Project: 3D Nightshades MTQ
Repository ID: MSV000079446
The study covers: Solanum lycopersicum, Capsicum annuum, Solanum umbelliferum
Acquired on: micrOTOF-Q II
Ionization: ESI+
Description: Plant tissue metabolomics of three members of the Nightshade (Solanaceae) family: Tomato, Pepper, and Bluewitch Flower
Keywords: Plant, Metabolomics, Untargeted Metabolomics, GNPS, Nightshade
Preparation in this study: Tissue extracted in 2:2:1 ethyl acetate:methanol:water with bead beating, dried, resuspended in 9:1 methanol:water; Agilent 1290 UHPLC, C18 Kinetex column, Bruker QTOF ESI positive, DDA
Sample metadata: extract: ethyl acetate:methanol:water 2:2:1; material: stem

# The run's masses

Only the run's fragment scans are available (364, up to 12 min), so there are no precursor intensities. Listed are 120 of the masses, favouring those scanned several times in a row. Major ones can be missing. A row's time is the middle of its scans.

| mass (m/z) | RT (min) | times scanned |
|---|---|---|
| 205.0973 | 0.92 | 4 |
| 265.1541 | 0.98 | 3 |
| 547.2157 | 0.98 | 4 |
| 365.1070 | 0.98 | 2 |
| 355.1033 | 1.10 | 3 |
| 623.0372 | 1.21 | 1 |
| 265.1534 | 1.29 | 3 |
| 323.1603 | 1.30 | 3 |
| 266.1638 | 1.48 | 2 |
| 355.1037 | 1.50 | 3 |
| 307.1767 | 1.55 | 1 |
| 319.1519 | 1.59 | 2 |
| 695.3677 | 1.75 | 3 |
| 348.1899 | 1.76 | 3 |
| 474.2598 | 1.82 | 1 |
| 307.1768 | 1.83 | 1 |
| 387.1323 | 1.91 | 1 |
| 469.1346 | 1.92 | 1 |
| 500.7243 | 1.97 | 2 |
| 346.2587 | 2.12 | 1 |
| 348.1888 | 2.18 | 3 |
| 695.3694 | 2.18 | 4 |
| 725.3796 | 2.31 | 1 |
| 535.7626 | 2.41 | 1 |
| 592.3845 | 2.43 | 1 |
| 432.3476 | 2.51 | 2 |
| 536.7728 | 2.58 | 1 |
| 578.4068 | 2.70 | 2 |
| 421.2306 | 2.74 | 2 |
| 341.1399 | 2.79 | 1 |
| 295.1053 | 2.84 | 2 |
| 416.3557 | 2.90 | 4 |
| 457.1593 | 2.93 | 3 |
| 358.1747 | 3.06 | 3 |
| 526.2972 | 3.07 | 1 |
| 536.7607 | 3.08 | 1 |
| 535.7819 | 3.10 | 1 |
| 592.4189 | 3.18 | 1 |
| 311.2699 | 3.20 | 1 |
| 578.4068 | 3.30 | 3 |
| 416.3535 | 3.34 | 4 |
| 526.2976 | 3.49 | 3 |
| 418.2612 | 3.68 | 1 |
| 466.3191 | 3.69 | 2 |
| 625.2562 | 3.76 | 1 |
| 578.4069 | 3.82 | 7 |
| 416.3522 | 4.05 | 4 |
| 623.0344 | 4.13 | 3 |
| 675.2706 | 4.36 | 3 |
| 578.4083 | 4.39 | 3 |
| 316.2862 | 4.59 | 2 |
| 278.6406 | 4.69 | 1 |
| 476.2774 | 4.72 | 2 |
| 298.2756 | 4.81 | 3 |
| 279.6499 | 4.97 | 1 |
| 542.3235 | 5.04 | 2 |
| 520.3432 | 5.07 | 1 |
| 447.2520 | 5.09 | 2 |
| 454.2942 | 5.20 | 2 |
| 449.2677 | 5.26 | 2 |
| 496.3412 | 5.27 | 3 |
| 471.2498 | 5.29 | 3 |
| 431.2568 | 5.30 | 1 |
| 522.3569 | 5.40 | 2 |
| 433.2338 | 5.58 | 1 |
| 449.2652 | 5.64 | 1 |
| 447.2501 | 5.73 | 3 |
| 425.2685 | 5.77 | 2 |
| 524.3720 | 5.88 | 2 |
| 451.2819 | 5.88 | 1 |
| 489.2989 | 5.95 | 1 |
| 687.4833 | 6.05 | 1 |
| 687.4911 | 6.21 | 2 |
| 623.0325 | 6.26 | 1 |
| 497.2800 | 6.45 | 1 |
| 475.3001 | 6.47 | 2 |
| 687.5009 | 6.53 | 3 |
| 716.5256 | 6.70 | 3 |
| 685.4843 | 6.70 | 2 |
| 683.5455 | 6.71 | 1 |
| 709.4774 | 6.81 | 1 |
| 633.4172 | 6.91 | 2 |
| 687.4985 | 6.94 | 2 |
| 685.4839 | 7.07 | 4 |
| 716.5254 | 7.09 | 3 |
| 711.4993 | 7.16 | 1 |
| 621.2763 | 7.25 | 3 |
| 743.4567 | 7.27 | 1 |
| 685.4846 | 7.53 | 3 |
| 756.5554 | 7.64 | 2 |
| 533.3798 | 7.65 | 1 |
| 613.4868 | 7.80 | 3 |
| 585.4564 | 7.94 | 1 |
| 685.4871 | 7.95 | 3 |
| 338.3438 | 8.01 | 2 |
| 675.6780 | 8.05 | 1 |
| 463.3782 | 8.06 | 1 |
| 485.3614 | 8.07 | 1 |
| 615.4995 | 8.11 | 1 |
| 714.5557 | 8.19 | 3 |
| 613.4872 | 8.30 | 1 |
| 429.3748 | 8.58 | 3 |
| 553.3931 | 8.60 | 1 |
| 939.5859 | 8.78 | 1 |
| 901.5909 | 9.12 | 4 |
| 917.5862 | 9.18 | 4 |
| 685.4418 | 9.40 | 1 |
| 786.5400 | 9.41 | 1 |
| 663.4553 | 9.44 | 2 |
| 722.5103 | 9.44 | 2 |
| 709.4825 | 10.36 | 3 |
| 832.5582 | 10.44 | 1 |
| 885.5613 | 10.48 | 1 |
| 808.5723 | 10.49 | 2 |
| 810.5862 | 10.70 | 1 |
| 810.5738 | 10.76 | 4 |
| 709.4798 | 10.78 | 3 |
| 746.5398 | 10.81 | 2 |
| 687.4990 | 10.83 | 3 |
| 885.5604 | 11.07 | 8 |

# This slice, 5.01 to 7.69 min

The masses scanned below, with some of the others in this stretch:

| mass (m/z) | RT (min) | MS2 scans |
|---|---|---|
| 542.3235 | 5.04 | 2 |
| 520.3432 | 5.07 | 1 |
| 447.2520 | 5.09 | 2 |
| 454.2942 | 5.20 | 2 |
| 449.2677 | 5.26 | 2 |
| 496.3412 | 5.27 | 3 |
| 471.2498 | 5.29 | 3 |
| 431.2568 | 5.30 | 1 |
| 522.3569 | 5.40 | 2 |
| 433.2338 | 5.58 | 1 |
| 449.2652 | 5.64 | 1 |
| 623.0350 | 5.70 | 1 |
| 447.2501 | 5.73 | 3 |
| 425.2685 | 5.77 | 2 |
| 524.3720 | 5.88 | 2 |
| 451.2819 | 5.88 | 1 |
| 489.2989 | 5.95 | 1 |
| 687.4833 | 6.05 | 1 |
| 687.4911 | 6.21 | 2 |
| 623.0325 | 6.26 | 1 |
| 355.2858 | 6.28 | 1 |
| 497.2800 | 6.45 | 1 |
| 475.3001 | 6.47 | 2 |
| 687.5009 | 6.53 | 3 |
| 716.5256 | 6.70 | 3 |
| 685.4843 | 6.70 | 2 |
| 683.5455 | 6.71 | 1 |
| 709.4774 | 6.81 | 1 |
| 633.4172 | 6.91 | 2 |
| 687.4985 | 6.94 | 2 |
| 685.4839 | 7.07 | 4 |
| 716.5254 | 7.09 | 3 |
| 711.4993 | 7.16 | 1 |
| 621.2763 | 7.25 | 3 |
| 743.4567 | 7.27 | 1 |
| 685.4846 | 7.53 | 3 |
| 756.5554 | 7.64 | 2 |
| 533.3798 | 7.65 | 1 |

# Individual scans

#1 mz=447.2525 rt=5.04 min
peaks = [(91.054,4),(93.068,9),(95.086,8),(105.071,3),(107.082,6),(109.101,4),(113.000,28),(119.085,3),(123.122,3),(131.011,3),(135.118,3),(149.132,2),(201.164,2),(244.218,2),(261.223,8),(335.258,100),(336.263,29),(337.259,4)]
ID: Ion C22H40O7P+, likely [M+H]+ of C22H39O7P; structure open. Class: Glycerophospholipids.
Peak formulas, by exact mass: m/z 93.068 C7H9+; m/z 95.086 C7H11+; m/z 109.101 C8H13+; m/z 113.000 CH6O4P+; m/z 335.258 C21H35O3+
Ranked candidates for C22H39O7P [M+H]+: CCC=CCC=CCC=CCCCCCCCC(=O)OCC(O)COP(=O)(O)OC (in silico), p=0.20; CCC=CCC=CCC=CCCCCCCCC(=O)OC(CO)COP(=O)(O)OC (in silico), p=0.03; none of these, p=0.77

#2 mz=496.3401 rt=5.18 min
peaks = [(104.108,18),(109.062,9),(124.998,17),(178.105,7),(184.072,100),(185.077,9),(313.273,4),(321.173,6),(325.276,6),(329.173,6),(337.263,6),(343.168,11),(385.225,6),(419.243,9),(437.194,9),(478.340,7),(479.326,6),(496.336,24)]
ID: Composition C24H51NO7P+; not identified further.
Peak formulas, by exact mass: m/z 104.108 C5H14NO+; m/z 124.998 C2H6O4P+; m/z 178.105 C7H16NO4+; m/z 184.072 C5H15NO4P+; m/z 313.273 C19H37O3+; m/z 329.173 C13H30O7P+; m/z 496.336 precursor

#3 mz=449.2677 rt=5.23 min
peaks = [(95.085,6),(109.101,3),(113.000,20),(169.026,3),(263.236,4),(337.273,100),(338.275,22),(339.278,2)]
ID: Tentatively CCCCCC=CCC=CCCCCCCCC(=O)OCC(O)COP(=O)(O)OC or a related isomer (C22H41O7P, [M+H]+).
Peak formulas, by exact mass: m/z 95.085 C7H11+; m/z 113.000 CH6O4P+; m/z 263.236 C18H31O+; m/z 337.273 C21H37O3+

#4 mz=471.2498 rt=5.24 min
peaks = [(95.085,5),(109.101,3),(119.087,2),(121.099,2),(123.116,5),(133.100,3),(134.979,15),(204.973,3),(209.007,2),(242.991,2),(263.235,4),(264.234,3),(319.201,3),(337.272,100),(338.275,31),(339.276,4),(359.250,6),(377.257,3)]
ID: Elutes with scan 3, and together they fit one molecule, C22H41O7P, as [M+H]+ there and [M+Na]+ here. Tentatively CCCCCC=CCC=CCCCCCCCC(=O)OCC(O)COP(=O)(O)OC or a related isomer (C22H41O7P, [M+Na]+). Class: Glycerophospholipids.
Peak formulas, by exact mass: m/z 95.085 C7H11+; m/z 123.116 C9H15+; m/z 359.250 C21H36NaO3+

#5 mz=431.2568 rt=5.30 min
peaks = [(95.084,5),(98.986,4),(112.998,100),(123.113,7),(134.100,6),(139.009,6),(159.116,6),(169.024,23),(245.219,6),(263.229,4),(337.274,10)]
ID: Composition C22H40O6P+; not identified further. Another ion of the same compound would help confirm this.
Peak formulas, by exact mass: m/z 95.084 C7H11+; m/z 98.986 H4O4P+; m/z 112.998 CH6O4P+; m/z 159.116 C12H15+; m/z 169.024 C4H10O5P+; m/z 337.274 C21H37O3+

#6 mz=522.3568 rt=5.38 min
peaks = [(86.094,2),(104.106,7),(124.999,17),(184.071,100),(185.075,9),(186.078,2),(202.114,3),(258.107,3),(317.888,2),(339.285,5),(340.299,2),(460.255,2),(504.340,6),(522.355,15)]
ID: Composition C26H53NO7P+; not identified further.
Peak formulas, by exact mass: m/z 104.106 C5H14NO+; m/z 124.999 C2H6O4P+; m/z 184.071 C5H15NO4P+; m/z 339.285 C21H39O3+; m/z 504.340 C26H51NO6P+; m/z 522.355 precursor

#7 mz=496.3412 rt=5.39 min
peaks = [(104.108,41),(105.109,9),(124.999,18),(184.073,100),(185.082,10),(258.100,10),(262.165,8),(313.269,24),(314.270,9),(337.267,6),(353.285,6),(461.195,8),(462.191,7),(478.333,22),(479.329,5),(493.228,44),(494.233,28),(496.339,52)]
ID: Composition C24H51NO7P+; not identified further. Class: Glycerophospholipids. May be an in-source fragment.
Peak formulas, by exact mass: m/z 104.108 C5H14NO+; m/z 124.999 C2H6O4P+; m/z 185.082 C9H13O4+; m/z 313.269 C19H37O3+; m/z 496.339 precursor

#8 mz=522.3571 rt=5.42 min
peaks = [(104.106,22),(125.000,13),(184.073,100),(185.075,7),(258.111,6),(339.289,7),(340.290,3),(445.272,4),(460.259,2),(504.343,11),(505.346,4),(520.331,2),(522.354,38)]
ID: Composition C26H53NO7P+; not identified further.
Peak formulas, by exact mass: m/z 104.106 C5H14NO+; m/z 125.000 C2H6O4P+; m/z 339.289 C21H39O3+; m/z 504.343 C26H51NO6P+; m/z 522.354 precursor

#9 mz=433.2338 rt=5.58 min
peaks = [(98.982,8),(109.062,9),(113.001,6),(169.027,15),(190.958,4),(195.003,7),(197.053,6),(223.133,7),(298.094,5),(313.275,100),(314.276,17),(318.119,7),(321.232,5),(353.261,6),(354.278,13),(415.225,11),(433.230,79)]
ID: Composition C19H39NaO7P+; not identified further. Much of the strong signal is not assigned to this ion.

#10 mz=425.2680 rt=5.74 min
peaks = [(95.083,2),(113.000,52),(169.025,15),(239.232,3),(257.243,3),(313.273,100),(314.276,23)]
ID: Tentatively CCCCCCCCCCCCCCCC(=O)OCC(O)COP(=O)(O)OC or a related isomer (C20H41O7P, [M+H]+).
Peak formulas, by exact mass: m/z 113.000 CH6O4P+; m/z 169.025 C4H10O5P+; m/z 313.273 C19H37O3+

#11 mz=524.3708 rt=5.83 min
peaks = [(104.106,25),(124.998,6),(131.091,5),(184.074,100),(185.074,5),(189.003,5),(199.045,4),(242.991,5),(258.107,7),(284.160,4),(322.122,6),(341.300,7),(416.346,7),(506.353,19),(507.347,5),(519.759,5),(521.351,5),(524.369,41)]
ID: Composition C26H55NO7P+; not identified further.
Peak formulas, by exact mass: m/z 104.106 C5H14NO+; m/z 124.998 C2H6O4P+; m/z 258.107 C8H21NO6P+; m/z 341.300 C21H41O3+; m/z 506.353 C26H53NO6P+; m/z 507.347 C26H52O7P+; m/z 524.369 precursor

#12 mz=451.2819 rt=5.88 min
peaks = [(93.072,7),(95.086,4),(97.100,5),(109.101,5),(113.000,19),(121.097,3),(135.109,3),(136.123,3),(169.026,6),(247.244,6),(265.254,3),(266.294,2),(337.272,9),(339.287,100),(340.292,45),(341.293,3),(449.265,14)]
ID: Ion C22H44O7P+, likely [M+H]+ of C22H43O7P; structure open.
Peak formulas, by exact mass: m/z 97.100 C7H13+; m/z 109.101 C8H13+; m/z 113.000 CH6O4P+; m/z 337.272 C21H37O3+; m/z 339.287 C21H39O3+
Ranked candidates for C22H43O7P [M+H]+: CCCCCCCCC=CCCCCCCCC(=O)OCC(O)COP(=O)(O)OC, p=0.44; CCCCCCCCC=CCCCCCCCC(=O)OC(CO)COP(=O)(O)OC, p=0.22; none of these, p=0.34

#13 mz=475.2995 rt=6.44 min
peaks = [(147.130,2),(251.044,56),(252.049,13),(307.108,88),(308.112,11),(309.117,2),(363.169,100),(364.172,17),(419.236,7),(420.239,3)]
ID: Ion C28H44O4P+, likely [M+H]+ of C28H43O4P; structure open.
Peak formulas, by exact mass: m/z 251.044 C12H12O4P+; m/z 307.108 C16H20O4P+; m/z 363.169 C20H28O4P+; m/z 419.236 C24H36O4P+

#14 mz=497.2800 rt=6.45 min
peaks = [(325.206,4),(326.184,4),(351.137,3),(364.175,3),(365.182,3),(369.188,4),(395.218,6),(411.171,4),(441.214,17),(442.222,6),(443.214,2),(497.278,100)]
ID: Elutes with scan 13, and together they fit one molecule, C28H43O4P, as [M+H]+ there and [M+Na]+ here. That would make the ion C28H43NaO4P+.
Peak formulas, by exact mass: m/z 411.171 C22H29NaO4P+; m/z 441.214 C24H35NaO4P+; m/z 497.278 precursor

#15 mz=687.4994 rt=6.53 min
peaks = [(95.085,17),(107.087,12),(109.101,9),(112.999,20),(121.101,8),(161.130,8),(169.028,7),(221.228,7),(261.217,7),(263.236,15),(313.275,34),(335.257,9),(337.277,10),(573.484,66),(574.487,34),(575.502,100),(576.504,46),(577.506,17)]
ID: Tentatively CCCCCC=CCC=CCCCCCCCC(=O)OC(COC(=O)CCCCCCCCCCCCCCC)COP(=O)(O)OC or a related isomer (C38H71O8P, [M+H]+). Class: Glycerophospholipids.
Peak formulas, by exact mass: m/z 95.085 C7H11+; m/z 107.087 C8H11+; m/z 109.101 C8H13+; m/z 112.999 CH6O4P+; m/z 121.101 C9H13+; m/z 161.130 C12H17+; m/z 263.236 C18H31O+; m/z 313.275 C19H37O3+; m/z 335.257 C21H35O3+; m/z 573.484 C37H65O4+; m/z 575.502 C37H67O4+

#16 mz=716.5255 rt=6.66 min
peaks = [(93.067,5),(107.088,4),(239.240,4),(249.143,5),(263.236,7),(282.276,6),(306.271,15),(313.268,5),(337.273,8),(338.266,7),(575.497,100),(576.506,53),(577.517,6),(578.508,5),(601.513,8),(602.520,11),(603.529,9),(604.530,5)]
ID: Composition C39H75NO8P+; not identified further. Class: Glycerophospholipids.
Peak formulas, by exact mass: m/z 263.236 C18H31O+; m/z 282.276 C18H36NO+; m/z 337.273 C21H37O3+; m/z 338.266 C20H36NO3+; m/z 575.497 C37H67O4+; m/z 576.506 C33H71NO4P+; m/z 577.517 C37H69O4+; m/z 602.520 C35H73NO4P+; m/z 604.530 C38H70NO4+

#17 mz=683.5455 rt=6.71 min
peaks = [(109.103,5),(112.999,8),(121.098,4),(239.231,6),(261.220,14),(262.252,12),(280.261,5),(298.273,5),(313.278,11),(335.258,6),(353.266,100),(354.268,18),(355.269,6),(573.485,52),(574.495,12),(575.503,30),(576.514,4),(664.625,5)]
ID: Tentative composition C38H76NaO8+. A better scan would help confirm this.

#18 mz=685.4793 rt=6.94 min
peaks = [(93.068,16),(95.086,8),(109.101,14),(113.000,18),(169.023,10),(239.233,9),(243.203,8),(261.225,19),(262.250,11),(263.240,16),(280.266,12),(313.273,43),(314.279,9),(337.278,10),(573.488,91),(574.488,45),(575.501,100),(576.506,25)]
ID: Tentatively CCC=CCC=CCC=CCCCCCCCC(=O)OC(COC(=O)CCCCCCCCCCCCCCC)COP(=O)(O)OC or a related isomer (C38H69O8P, [M+H]+). Class: Glycerophospholipids.
Peak formulas, by exact mass: m/z 93.068 C7H9+; m/z 95.086 C7H11+; m/z 109.101 C8H13+; m/z 113.000 CH6O4P+; m/z 239.233 C16H31O+; m/z 313.273 C19H37O3+; m/z 573.488 C37H65O4+; m/z 575.501 C37H67O4+

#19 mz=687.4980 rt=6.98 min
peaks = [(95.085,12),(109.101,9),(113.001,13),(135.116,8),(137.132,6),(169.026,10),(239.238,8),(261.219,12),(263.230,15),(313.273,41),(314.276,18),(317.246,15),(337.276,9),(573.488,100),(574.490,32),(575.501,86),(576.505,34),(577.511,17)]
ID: Tentatively CCCCCC=CCC=CCCCCCCCC(=O)OC(COC(=O)CCCCCCCCCCCCCCC)COP(=O)(O)OC or a related isomer (C38H71O8P, [M+H]+).
Peak formulas, by exact mass: m/z 95.085 C7H11+; m/z 109.101 C8H13+; m/z 113.001 CH6O4P+; m/z 135.116 C10H15+; m/z 137.132 C10H17+; m/z 239.238 C16H31O+; m/z 261.219 C18H29O+; m/z 313.273 C19H37O3+; m/z 317.246 C21H33O2+; m/z 573.488 C37H65O4+; m/z 575.501 C37H67O4+

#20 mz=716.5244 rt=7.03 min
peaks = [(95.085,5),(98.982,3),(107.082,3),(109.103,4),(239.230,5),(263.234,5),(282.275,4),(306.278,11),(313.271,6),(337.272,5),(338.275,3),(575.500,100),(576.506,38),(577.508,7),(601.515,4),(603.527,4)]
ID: A weak lead: PE 34:2, C39H74NO8P, [M+H]+.
Peak formulas, by exact mass: m/z 95.085 C7H11+; m/z 263.234 C18H31O+; m/z 306.278 C20H36NO+; m/z 313.271 C19H37O3+; m/z 337.272 C21H37O3+; m/z 575.500 C37H67O4+

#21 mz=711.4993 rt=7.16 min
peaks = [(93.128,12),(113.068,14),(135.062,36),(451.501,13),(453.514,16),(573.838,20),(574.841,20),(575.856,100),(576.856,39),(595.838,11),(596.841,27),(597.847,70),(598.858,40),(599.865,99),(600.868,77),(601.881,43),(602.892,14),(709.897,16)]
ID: Tentative composition C40H72O8P+. A better scan would help confirm this. Much of the strong signal is not assigned to this ion.

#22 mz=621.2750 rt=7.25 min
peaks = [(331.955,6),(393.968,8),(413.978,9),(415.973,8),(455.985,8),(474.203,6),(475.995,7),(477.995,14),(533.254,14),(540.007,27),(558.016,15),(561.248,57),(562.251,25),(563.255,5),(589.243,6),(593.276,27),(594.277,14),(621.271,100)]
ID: Tentative composition C36H37N4O6+.

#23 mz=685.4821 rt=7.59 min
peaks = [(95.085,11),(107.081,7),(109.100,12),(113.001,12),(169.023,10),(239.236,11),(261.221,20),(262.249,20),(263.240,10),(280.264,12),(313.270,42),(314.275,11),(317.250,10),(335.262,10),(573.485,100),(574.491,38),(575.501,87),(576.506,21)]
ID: Tentatively CCC=CCC=CCC=CCCCCCCCC(=O)OC(COC(=O)CCCCCCCCCCCCCCC)COP(=O)(O)OC or a related isomer (C38H69O8P, [M+H]+).
Peak formulas, by exact mass: m/z 95.085 C7H11+; m/z 109.100 C8H13+; m/z 169.023 C4H10O5P+; m/z 239.236 C16H31O+; m/z 261.221 C18H29O+; m/z 313.270 C19H37O3+; m/z 573.485 C37H65O4+; m/z 575.501 C37H67O4+

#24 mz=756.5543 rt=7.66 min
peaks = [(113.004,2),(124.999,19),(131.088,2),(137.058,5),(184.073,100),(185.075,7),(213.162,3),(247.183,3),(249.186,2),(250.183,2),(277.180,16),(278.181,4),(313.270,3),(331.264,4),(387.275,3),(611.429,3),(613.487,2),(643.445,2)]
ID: Ion C42H79NO8P+, likely [M+H]+ of C42H78NO8P; structure open. Class: Glycerophospholipids.
Peak formulas, by exact mass: m/z 124.999 C2H6O4P+; m/z 137.058 C8H9O2+; m/z 277.180 C17H25O3+

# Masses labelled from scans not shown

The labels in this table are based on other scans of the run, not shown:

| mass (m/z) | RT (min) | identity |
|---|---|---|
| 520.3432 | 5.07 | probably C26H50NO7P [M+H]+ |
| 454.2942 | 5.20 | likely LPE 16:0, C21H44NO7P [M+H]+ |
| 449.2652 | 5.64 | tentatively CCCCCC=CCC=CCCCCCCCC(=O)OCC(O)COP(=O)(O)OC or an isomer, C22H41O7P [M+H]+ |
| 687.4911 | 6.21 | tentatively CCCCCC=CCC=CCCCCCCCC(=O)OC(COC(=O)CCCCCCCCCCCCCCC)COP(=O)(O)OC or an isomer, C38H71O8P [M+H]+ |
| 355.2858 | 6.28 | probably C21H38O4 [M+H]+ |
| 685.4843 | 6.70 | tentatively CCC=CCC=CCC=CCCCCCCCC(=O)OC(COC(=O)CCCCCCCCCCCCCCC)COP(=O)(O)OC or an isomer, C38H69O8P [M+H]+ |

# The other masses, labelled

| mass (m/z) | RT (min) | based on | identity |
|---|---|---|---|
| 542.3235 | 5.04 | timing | probably [M+Na]+ of the molecule that gives 520.3432 (C26H50NO7P) |
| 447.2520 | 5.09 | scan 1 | probably C22H39O7P [M+H]+ |
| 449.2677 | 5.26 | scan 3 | tentatively CCCCCC=CCC=CCCCCCCCC(=O)OCC(O)COP(=O)(O)OC or an isomer, C22H41O7P [M+H]+ |
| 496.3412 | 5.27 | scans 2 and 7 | C24H51NO7P+ |
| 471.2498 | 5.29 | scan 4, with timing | probably [M+Na]+ of the molecule that gives 449.2677 (tentatively CCCCCC=CCC=CCCCCCCCC(=O)OCC(O)COP(=O)(O)OC or an isomer) |
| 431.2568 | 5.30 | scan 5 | probably C22H40O6P+ |
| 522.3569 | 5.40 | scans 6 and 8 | C26H53NO7P+ |
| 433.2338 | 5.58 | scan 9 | probably C19H39NaO7P+ (the spectrum may be mixed) |
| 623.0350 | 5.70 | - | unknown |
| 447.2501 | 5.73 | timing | probably [M+Na]+ of the molecule that gives 425.2685 (tentatively CCCCCCCCCCCCCCCC(=O)OCC(O)COP(=O)(O)OC or an isomer) |
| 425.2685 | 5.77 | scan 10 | tentatively CCCCCCCCCCCCCCCC(=O)OCC(O)COP(=O)(O)OC or an isomer, C20H41O7P [M+H]+ |
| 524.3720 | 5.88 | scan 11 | C26H55NO7P+ |
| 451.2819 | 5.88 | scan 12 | probably C22H43O7P [M+H]+ |
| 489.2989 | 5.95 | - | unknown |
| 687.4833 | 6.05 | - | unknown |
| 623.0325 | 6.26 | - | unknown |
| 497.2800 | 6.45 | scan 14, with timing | probably [M+Na]+ of the molecule that gives 475.3001 (C28H43O4P) |
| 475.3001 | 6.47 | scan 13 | probably C28H43O4P [M+H]+ |
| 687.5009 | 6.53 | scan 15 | tentatively CCCCCC=CCC=CCCCCCCCC(=O)OC(COC(=O)CCCCCCCCCCCCCCC)COP(=O)(O)OC or an isomer, C38H71O8P [M+H]+ |
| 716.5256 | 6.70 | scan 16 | C39H75NO8P+ |
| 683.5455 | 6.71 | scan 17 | tentatively C38H76NaO8+ |
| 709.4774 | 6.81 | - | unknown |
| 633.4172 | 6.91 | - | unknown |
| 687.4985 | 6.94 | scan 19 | tentatively CCCCCC=CCC=CCCCCCCCC(=O)OC(COC(=O)CCCCCCCCCCCCCCC)COP(=O)(O)OC or an isomer, C38H71O8P [M+H]+ |
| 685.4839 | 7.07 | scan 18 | tentatively CCC=CCC=CCC=CCCCCCCCC(=O)OC(COC(=O)CCCCCCCCCCCCCCC)COP(=O)(O)OC or an isomer, C38H69O8P [M+H]+ |
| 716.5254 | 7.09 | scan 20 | tentatively PE 34:2, C39H74NO8P [M+H]+ |
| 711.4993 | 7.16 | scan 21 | tentatively C40H72O8P+ (the spectrum may be mixed) |
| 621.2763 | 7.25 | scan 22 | tentatively C36H37N4O6+ |
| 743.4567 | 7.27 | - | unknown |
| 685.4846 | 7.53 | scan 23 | tentatively CCC=CCC=CCC=CCCCCCCCC(=O)OC(COC(=O)CCCCCCCCCCCCCCC)COP(=O)(O)OC or an isomer, C38H69O8P [M+H]+ |
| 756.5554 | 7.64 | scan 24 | probably C42H78NO8P [M+H]+ |
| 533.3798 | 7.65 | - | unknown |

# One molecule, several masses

- At 5.07 min, 2 masses probably come from one molecule, C26H50NO7P: 520.3432 [M+H]+ and 542.3235 [M+Na]+.
- At 5.26 min, 2 masses probably come from one molecule, tentatively CCCCCC=CCC=CCCCCCCCC(=O)OCC(O)COP(=O)(O)OC or an isomer (C22H41O7P): 449.2677 [M+H]+ and 471.2498 [M+Na]+.
- At 5.77 min, 2 masses probably come from one molecule, tentatively CCCCCCCCCCCCCCCC(=O)OCC(O)COP(=O)(O)OC or an isomer (C20H41O7P): 425.2685 [M+H]+ and 447.2501 [M+Na]+.
- At 6.47 min, 2 masses probably come from one molecule, C28H43O4P: 475.3001 [M+H]+ and 497.2800 [M+Na]+.